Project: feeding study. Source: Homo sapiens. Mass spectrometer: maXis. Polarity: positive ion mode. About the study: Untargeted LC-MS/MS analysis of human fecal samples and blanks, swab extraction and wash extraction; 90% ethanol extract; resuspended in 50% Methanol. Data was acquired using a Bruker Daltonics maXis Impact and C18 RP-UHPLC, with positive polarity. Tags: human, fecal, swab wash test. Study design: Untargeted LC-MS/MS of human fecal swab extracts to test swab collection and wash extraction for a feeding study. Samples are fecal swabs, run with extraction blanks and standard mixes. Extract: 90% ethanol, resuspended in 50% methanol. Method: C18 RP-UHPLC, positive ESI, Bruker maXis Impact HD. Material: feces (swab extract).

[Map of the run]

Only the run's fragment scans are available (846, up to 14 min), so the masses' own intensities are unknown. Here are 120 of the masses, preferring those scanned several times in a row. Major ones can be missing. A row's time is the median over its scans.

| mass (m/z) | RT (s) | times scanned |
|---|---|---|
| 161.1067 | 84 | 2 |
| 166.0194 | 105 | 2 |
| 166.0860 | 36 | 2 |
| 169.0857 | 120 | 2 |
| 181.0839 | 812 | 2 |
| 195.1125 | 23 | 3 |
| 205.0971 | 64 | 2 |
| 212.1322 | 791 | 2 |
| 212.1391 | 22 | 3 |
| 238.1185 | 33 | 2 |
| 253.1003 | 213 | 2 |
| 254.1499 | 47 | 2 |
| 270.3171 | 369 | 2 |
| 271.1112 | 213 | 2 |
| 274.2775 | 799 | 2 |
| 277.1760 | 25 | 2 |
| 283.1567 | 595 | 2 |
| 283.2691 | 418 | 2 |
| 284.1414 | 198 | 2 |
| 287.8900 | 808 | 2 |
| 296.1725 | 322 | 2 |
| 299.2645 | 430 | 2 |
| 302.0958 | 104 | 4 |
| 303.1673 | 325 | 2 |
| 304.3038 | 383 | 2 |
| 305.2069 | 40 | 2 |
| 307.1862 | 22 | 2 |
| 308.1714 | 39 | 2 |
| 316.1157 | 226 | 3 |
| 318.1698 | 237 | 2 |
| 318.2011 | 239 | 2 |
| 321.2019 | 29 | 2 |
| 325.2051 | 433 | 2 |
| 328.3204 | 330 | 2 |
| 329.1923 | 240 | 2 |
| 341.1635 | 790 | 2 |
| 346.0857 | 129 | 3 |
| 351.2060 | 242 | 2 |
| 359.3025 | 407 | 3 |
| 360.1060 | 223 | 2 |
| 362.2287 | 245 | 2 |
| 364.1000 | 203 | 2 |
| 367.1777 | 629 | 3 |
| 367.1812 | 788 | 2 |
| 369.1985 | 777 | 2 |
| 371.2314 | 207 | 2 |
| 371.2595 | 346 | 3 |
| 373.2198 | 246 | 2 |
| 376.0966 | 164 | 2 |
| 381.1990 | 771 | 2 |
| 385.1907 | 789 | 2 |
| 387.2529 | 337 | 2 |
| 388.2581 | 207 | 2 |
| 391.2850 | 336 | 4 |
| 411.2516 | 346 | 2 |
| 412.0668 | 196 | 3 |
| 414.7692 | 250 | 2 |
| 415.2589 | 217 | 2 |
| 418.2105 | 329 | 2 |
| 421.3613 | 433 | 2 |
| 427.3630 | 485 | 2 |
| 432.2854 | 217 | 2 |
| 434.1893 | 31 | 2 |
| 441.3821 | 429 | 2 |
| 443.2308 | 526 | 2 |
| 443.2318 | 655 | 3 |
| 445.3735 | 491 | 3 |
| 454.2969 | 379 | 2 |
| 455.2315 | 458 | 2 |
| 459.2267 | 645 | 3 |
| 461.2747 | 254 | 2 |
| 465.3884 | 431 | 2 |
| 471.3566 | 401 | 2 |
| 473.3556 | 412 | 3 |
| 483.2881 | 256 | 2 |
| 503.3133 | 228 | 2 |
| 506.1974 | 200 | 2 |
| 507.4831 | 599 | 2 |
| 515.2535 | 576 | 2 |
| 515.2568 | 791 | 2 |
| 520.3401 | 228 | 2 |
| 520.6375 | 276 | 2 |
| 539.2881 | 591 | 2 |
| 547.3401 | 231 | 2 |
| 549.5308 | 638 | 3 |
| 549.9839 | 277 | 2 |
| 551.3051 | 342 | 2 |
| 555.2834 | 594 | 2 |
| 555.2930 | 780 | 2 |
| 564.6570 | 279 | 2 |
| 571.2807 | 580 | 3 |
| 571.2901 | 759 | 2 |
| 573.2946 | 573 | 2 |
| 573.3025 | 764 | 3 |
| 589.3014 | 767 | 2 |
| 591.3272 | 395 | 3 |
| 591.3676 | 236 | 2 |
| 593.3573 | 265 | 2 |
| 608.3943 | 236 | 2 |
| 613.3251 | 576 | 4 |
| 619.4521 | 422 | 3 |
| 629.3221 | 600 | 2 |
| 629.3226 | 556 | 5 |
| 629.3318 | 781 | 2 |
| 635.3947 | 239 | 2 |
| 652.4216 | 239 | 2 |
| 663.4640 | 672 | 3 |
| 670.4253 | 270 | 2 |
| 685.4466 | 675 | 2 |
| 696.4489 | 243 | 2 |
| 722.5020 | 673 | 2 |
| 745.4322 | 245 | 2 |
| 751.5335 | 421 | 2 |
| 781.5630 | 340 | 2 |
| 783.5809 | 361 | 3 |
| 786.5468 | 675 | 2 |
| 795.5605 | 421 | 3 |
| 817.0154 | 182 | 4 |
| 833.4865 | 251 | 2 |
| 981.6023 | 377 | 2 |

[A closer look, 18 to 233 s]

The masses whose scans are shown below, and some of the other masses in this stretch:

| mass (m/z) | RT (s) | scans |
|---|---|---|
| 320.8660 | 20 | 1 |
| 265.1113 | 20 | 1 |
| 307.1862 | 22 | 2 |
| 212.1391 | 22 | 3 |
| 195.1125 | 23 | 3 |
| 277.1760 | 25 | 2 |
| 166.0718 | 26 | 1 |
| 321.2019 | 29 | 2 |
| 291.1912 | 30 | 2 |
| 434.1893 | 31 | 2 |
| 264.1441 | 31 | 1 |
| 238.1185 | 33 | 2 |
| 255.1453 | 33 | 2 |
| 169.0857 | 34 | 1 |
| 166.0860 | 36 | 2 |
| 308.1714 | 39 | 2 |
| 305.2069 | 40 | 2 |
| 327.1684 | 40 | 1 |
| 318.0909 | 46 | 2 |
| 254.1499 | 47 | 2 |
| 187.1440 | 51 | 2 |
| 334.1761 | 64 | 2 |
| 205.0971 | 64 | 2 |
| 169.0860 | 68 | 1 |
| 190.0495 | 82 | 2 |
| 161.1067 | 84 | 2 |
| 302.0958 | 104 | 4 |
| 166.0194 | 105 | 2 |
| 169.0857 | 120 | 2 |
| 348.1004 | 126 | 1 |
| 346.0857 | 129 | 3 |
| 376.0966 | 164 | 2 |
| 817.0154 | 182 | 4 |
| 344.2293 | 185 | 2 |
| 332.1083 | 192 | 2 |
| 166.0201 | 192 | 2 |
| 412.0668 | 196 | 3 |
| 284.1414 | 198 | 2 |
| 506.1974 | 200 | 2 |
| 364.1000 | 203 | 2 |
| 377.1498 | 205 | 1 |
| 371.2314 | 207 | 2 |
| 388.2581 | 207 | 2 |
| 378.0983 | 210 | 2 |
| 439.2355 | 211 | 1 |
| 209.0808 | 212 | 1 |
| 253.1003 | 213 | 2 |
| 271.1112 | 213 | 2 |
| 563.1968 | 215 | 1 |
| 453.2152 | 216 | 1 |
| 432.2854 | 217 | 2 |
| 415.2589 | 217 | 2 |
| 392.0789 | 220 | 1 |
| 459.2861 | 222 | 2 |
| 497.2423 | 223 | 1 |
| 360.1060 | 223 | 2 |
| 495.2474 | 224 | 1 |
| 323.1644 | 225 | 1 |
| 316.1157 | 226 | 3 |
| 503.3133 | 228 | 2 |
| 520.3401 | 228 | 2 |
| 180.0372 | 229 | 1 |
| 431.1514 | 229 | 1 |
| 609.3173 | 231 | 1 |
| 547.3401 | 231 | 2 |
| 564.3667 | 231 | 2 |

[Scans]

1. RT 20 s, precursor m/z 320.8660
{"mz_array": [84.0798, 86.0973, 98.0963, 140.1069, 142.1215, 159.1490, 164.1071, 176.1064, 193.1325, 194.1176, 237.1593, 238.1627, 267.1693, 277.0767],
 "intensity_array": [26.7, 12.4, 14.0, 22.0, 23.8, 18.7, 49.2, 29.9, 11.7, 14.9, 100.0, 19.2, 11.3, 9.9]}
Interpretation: Small ions: 98.0963 C6H12N+, 86.0973 C5H12N+, 84.0798 C5H10N+. Formula: undetermined. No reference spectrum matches.

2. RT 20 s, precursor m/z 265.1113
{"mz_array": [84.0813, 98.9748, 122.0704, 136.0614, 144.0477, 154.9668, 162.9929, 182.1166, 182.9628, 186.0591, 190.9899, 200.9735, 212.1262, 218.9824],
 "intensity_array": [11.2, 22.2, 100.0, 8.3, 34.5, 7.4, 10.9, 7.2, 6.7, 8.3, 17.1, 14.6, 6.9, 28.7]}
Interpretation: Tentative composition C12H17N4OS+.
Peak formulas, by exact mass:
  84.0813 C5H10N+
  122.0704 C6H8N3+
  144.0477 C6H10NOS+

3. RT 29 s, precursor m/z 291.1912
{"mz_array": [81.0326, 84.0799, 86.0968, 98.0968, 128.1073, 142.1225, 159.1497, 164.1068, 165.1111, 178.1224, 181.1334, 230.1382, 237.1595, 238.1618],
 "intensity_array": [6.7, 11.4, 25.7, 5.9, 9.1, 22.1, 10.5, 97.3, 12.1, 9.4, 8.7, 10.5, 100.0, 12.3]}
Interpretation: Mass differences fit 3 H2O to 237.1595, C5H8O4 to 159.1497. Small ions: 98.0968 C6H12N+, 86.0968 C5H12N+, 84.0799 C5H10N+. Candidate ion formulas, none certain: C13H27N2O5+, score 0.39. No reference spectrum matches.

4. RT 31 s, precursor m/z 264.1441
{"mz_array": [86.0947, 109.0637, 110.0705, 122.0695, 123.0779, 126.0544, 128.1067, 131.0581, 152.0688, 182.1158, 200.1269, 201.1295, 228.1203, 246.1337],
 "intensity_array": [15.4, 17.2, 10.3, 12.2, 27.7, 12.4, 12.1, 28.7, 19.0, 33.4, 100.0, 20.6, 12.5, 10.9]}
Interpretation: Tentative composition C11H22NO6+.
Peak formulas, by exact mass:
  86.0947 C5H12N+
  109.0637 C7H9O+
  126.0544 C6H8NO2+
  128.1067 C7H14NO+
  152.0688 C8H10NO2+
  182.1158 C10H16NO2+
  200.1269 C10H18NO3+
  228.1203 C11H18NO4+
  246.1337 C11H20NO5+

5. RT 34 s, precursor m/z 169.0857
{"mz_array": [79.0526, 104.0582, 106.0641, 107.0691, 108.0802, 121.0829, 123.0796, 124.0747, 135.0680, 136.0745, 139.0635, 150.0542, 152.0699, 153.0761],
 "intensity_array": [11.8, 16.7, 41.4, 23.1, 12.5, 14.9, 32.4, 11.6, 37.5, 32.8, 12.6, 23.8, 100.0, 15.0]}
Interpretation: Composition C9H13O3+; not identified further. A better scan would help confirm this. Much of the strong signal is not assigned to this ion.

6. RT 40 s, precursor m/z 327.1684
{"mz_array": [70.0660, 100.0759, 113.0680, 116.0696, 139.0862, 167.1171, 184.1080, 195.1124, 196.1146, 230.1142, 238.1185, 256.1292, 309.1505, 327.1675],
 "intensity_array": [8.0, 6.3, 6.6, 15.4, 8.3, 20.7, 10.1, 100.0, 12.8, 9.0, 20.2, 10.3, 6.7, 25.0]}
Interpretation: Ion C14H23N4O5+, likely [M+H]+ of C14H22N4O5; structure open.
Possible structures for C14H22N4O5 [M+H]+ (probability):
  Pro-Asn-Pro, NC(=O)CC(NC(=O)C1CCCN1)C(=O)N1CCCC1C(=O)O, p=0.05
  Asn-Pro-Pro, NC(=O)CC(N)C(=O)N1CCCC1C(=O)N1CCCC1C(=O)O, p=0.05
  something else, p=0.90
Peak formulas, by exact mass:
  70.0660 C4H8N+
  100.0759 C5H10NO+
  116.0696 C5H10NO2+
  139.0862 C7H11N2O+
  167.1171 C9H15N2O+
  184.1080 C8H14N3O2+
  195.1124 C10H15N2O2+
  230.1142 C9H16N3O4+
  238.1185 C11H16N3O3+
  256.1292 C11H18N3O4+
  327.1675 C14H23N4O5+ (precursor)

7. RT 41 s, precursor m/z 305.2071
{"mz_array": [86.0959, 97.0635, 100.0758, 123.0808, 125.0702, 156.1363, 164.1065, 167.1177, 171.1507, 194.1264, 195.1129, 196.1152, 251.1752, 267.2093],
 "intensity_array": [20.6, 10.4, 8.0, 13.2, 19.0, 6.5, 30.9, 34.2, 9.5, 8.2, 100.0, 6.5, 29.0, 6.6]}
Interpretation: Mass differences fit 3 H2O to 251.1752. Small ions: 171.1507 C9H19N2O+, 86.0959 C5H12N+. Candidate ion formulas, none certain: C14H29N2O5+, score 0.13. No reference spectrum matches.

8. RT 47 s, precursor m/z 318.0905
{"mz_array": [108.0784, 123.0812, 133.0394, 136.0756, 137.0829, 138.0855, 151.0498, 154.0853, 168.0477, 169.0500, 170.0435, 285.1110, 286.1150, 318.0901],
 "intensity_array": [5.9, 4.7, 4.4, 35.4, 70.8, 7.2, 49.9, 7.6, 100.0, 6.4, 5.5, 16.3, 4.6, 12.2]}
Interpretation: Candidate ion formulas, none certain: C15H16N3O3S+, score 0.79. If right, neutral C15H15N3O3S, [M+H]+. Assuming C15H16N3O3S+: assigned ions: 168.0477 C8H10NOS+, 154.0853 C8H12NO2+, 151.0498 C7H7N2O2+, 136.0756 C8H10NO+, 133.0394 C7H5N2O+. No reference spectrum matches.

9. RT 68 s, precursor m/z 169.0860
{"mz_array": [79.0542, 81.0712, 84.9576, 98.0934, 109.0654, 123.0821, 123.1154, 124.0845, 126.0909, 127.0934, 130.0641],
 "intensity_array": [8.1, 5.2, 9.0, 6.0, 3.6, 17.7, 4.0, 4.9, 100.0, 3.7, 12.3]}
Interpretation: Composition C9H13O3+; not identified further. A better scan would help confirm this. Much of the strong signal is not assigned to this ion.

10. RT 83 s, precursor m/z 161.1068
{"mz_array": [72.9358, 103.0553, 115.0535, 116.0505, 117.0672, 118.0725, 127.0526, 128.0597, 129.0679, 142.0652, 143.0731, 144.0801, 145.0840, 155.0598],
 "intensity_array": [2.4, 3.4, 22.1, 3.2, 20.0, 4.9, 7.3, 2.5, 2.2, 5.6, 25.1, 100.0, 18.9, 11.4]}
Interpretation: Likely Tryptamine, NCCc1c[nH]c2ccccc12 (C10H12N2, [M+H]+). Likely class: Indoles and derivatives.
Possible structures for C10H12N2 [M+H]+ (probability):
  Tryptamine, NCCc1c[nH]c2ccccc12, p=0.82
  something else, p=0.18
Peak formulas, by exact mass:
  115.0535 C9H7+
  144.0801 C10H10N+

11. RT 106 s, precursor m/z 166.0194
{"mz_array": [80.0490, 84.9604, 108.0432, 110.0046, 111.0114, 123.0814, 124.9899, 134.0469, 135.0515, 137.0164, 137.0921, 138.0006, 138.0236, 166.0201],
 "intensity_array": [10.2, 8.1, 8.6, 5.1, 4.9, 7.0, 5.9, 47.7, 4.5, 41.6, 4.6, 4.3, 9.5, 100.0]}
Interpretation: Mass differences fit CO to 138.0236. Formula: undetermined. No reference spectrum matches.

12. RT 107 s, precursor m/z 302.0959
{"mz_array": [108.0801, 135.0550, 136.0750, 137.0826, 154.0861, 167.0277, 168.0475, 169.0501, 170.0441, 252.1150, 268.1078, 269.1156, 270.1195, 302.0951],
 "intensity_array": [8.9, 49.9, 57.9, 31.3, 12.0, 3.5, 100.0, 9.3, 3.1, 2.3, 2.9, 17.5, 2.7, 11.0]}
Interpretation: [M+H]+ of C15H15N3O2S; best candidate, uncertain: Cc1c[nH]c(CSc2nc3ccc(O)cc3[nH]2)c(C)c1=O. Likely class: Benzimidazoles.
Possible structures for C15H15N3O2S [M+H]+ (probability):
  Cc1c[nH]c(CSc2nc3ccc(O)cc3[nH]2)c(C)c1=O, p=0.57
  COc1ccnc(CSc2nc3c(O)cccc3[nH]2)c1C (in silico), p=0.04
  something else, p=0.39
Peak formulas, by exact mass:
  108.0801 C7H10N+
  135.0550 C7H7N2O+
  136.0750 C8H10NO+
  154.0861 C8H12NO2+
  168.0475 C8H10NOS+
  302.0951 C15H16N3O2S+ (precursor)

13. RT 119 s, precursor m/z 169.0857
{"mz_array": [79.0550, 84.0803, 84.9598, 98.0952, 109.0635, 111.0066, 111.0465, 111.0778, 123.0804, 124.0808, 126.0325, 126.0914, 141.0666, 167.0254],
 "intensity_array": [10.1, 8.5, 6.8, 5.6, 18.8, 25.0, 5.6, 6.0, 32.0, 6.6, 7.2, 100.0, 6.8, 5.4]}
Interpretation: Ion C9H13O3+, likely [M+H]+ of C9H12O3; structure open. Much of the strong signal is not assigned to this ion.

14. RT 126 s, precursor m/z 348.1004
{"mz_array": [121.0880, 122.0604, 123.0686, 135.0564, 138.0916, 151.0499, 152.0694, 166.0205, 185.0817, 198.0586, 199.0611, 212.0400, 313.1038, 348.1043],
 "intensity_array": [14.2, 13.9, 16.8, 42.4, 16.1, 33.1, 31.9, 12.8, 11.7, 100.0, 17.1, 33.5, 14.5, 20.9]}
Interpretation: Candidate ion formulas, none certain: C12H24NNaO5PS+, score 0.55; C16H18N3O4S+, score 0.44. If right, neutral C12H24NO5PS, [M+Na]+. Assuming C12H24NNaO5PS+: fragments: 198.0586 C9H12NO2S+, 138.0916 C8H12NO+, 122.0604 C7H8NO+. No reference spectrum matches.

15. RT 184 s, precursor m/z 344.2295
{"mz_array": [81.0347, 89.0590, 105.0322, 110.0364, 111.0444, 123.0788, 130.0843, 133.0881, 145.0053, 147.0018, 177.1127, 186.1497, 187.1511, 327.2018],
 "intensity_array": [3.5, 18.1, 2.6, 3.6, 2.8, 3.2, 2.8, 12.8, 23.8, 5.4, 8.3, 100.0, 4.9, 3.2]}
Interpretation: Tentative composition C14H34NO8+. Likely class: Organooxygen compounds.
Peak formulas, by exact mass:
  89.0590 C4H9O2+
  177.1127 C8H17O4+
  186.1497 C10H20NO2+

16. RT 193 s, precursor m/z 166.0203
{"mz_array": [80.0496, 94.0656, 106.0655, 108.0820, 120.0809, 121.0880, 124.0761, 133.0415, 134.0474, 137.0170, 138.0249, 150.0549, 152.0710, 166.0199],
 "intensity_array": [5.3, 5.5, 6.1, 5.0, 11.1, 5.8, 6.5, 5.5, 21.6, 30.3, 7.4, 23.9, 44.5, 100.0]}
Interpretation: Mass differences fit CO to 138.0249. Formula: undetermined. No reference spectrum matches.

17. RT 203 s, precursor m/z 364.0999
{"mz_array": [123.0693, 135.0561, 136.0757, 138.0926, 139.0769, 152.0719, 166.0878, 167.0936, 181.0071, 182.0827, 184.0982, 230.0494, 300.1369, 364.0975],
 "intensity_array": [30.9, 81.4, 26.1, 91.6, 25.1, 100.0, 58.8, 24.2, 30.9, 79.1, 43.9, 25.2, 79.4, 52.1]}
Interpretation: Small ions: 138.0926 C8H12NO+. Formula: undetermined. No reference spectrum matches.

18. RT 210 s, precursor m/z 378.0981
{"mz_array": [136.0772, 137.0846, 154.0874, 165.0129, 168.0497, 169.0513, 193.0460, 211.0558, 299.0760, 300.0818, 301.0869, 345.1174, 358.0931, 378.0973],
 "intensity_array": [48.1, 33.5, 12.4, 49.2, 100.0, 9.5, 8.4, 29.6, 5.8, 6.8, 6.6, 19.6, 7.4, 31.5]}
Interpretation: Small ions: 154.0874 C8H12NO2+. Candidate ion formulas, none certain: C19H18F2NO3S+, score 0.22. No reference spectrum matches.

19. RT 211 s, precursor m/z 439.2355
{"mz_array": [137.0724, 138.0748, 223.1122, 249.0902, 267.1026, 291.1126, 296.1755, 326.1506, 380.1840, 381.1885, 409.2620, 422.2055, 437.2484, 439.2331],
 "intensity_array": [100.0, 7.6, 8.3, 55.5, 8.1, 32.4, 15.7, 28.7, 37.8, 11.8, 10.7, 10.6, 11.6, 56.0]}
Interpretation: Mass differences fit NH3 to 422.2055. Candidate ion formulas, none certain: C24H31N4O4+, score 0.48. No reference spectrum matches.

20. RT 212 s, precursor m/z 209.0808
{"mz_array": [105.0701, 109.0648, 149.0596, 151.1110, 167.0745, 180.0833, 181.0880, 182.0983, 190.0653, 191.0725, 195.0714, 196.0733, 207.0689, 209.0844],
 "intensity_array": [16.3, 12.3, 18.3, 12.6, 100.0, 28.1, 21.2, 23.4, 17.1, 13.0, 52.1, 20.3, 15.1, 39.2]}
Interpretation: Tentative composition C11H13O4+. Much of the strong signal is not assigned to this ion.

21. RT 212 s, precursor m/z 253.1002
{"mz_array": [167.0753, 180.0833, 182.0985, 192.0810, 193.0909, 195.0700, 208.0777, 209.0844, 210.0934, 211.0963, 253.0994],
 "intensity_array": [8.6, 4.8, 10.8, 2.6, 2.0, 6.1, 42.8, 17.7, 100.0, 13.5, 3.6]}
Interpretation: Mass differences fit HNCO to 210.0934, CH3NO to 208.0777. Candidate ion formulas, none certain: C12H17N2O2S+, score 0.64. If right, neutral C12H16N2O2S, [M+H]+. Assuming C12H17N2O2S+: fragments: 210.0934 C11H16NOS+, 208.0777 C11H14NOS+, 182.0985 C10H16NS+, 180.0833 C10H14NS+. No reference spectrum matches.

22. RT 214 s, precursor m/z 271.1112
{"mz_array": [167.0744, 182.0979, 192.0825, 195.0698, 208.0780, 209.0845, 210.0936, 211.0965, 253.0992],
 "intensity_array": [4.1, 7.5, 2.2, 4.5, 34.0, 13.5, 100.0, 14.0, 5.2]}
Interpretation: Ion C15H15N2O3+, likely [M+H]+ of C15H14N2O3; structure open. Much of the strong signal is not assigned to this ion.

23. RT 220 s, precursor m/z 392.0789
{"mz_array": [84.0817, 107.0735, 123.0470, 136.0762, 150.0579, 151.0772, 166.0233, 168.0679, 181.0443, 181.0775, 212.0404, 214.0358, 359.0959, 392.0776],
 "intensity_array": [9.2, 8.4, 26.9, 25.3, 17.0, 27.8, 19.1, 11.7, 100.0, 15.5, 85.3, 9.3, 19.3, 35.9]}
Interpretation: Small ions: 84.0817 C5H10N+. Candidate ion formulas, none certain: C13H18N3O9S+, score 0.09. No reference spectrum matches.

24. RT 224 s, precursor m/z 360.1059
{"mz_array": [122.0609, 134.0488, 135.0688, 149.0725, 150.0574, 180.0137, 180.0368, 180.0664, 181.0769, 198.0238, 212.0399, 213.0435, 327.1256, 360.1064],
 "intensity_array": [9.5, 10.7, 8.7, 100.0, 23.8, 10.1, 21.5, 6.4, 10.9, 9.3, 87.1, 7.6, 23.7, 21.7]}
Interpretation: Composition C17H18N3O4S+; not identified further. Likely class: Benzimidazoles. A better scan would help confirm this.
Peak formulas, by exact mass:
  122.0609 C7H8NO+
  150.0574 C5H12NO2S+

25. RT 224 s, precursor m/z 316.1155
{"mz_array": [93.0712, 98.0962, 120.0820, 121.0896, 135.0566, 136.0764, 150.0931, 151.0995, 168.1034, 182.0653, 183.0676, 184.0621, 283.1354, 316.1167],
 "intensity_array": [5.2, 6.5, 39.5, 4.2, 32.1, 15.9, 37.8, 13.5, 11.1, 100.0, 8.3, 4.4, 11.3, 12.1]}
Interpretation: Composition C16H18N3O2S+; not identified further. Much of the strong signal is not assigned to this ion.

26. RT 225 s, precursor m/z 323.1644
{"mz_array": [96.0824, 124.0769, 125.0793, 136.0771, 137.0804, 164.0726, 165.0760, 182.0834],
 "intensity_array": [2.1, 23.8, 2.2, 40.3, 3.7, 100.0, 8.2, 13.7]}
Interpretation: Tentative composition C16H23N2O5+. Much of the strong signal is not assigned to this ion.

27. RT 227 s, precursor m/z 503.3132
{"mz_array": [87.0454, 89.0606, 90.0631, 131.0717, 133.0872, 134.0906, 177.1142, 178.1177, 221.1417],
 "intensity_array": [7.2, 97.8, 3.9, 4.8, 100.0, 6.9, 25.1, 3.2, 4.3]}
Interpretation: Small ions: 89.0606 C4H9O2+, 87.0454 C4H7O2+. Formula: undetermined. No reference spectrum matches.

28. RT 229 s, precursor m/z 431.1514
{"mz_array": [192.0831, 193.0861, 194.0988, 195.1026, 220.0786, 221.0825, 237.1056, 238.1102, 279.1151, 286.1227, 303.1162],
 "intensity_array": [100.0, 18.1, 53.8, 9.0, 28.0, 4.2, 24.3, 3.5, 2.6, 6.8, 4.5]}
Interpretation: Formula: undetermined. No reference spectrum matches.

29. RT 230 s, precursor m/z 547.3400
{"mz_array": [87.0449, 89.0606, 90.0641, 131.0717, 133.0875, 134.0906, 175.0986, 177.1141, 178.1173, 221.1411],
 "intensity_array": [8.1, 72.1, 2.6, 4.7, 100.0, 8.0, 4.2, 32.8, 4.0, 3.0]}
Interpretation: [M+H]+ of C24H50O13; best candidate, uncertain: dodecaethylene glycol, OCCOCCOCCOCCOCCOCCOCCOCCOCCOCCOCCOCCO. Likely class: Organooxygen compounds.
Possible structures for C24H50O13 [M+H]+ (probability):
  dodecaethylene glycol, OCCOCCOCCOCCOCCOCCOCCOCCOCCOCCOCCOCCO, p=0.69
  something else, p=0.31
Peak formulas, by exact mass:
  87.0449 C4H7O2+
  89.0606 C4H9O2+
  131.0717 C6H11O3+
  133.0875 C6H13O3+

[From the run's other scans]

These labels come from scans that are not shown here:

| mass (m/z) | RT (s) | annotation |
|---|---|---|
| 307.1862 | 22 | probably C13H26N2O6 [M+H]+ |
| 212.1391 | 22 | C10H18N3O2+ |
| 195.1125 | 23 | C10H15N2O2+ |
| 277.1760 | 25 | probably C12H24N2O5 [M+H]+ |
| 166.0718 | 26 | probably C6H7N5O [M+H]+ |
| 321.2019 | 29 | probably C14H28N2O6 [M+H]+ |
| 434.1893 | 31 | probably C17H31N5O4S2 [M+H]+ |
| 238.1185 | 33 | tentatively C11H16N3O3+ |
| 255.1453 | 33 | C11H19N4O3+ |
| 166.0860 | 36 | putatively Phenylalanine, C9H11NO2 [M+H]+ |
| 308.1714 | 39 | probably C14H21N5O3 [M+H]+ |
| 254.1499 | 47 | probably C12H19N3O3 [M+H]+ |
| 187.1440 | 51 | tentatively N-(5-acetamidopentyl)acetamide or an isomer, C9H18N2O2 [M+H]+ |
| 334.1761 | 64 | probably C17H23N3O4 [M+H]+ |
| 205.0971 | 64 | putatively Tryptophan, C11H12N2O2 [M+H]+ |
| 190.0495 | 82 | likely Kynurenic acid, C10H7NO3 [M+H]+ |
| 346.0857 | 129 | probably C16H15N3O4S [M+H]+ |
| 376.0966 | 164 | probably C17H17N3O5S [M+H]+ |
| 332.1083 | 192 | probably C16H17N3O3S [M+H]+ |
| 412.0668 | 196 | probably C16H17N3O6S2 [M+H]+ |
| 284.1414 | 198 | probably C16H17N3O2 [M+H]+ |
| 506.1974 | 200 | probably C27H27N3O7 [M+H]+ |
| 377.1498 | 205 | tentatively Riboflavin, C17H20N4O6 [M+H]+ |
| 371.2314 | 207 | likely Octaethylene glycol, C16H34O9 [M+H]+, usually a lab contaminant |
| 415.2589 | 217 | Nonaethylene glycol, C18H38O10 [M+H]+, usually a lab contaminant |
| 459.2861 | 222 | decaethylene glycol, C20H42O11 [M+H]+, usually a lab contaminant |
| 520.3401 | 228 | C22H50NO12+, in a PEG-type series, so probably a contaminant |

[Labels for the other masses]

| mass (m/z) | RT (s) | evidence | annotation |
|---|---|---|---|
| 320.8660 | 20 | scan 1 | unknown |
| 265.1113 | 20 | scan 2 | tentatively C12H17N4OS+ |
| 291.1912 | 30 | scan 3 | unknown |
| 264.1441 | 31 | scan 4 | tentatively C11H22NO6+ |
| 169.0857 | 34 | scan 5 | probably C9H13O3+ (the spectrum may be mixed) |
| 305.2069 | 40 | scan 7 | unknown |
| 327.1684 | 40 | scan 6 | probably C14H22N4O5 [M+H]+ |
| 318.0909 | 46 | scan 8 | unknown |
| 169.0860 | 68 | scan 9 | probably C9H13O3+ (the spectrum may be mixed) |
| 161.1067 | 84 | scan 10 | likely Tryptamine, C10H12N2 [M+H]+ |
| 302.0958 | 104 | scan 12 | tentatively Cc1c[nH]c(CSc2nc3ccc(O)cc3[nH]2)c(C)c1=O, C15H15N3O2S [M+H]+ |
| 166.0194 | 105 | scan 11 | unknown |
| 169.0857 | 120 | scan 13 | probably C9H12O3 [M+H]+ (the spectrum may be mixed) |
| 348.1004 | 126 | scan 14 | unknown |
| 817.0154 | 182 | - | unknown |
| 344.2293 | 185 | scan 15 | tentatively C14H34NO8+ |
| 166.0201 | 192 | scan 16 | unknown |
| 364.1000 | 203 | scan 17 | unknown |
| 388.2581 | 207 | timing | probably [M+NH4]+ of the molecule that gives 371.2314 (likely Octaethylene glycol), usually a lab contaminant |
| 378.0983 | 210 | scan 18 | unknown |
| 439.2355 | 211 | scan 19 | unknown |
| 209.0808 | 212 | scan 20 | tentatively C11H13O4+ (the spectrum may be mixed) |
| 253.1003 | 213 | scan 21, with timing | probably [M+H-H2O]+ of the molecule that gives 271.1112 (C15H14N2O3) |
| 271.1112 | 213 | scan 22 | probably C15H14N2O3 [M+H]+ (the spectrum may be mixed) |
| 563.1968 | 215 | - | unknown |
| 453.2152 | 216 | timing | probably [M+K]+ of the molecule that gives 415.2589 (Nonaethylene glycol), usually a lab contaminant |
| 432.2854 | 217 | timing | probably [M+NH4]+ of the molecule that gives 415.2589 (Nonaethylene glycol), usually a lab contaminant |
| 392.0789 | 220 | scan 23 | unknown |
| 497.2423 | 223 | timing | probably [M+K]+ of the molecule that gives 459.2861 (decaethylene glycol), usually a lab contaminant |
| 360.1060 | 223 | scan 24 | probably C17H18N3O4S+ |
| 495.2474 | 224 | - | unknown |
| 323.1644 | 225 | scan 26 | tentatively C16H23N2O5+ (the spectrum may be mixed) |
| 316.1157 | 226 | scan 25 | probably C16H18N3O2S+ (the spectrum may be mixed) |
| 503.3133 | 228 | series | probably a PEG-type polymer or detergent, in a series 44.026 Da apart in neutral mass |
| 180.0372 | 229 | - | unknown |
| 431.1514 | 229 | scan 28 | unknown |
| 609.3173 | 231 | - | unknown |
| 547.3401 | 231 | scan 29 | tentatively dodecaethylene glycol, C24H50O13 [M+H]+, usually a lab contaminant |
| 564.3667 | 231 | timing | probably [M+NH4]+ of the molecule that gives 547.3401 (tentatively dodecaethylene glycol), usually a lab contaminant |

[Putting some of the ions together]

- At 207 s, 2 masses probably come from one molecule, likely Octaethylene glycol (C16H34O9), usually a lab contaminant: 371.2314 [M+H]+ and 388.2581 [M+NH4]+.
- At 213 s, 2 masses probably come from one molecule, C15H14N2O3: 271.1112 [M+H]+ and 253.1003 [M+H-H2O]+.
- At 217 s, 3 masses probably come from one molecule, Nonaethylene glycol (C18H38O10), usually a lab contaminant: 415.2589 [M+H]+, 432.2854 [M+NH4]+ and 453.2152 [M+K]+.
- At 222 s, 2 masses probably come from one molecule, decaethylene glycol (C20H42O11), usually a lab contaminant: 459.2861 [M+H]+ and 497.2423 [M+K]+.
- At 231 s, 2 masses probably come from one molecule, tentatively dodecaethylene glycol (C24H50O13), usually a lab contaminant: 547.3401 [M+H]+ and 564.3667 [M+NH4]+.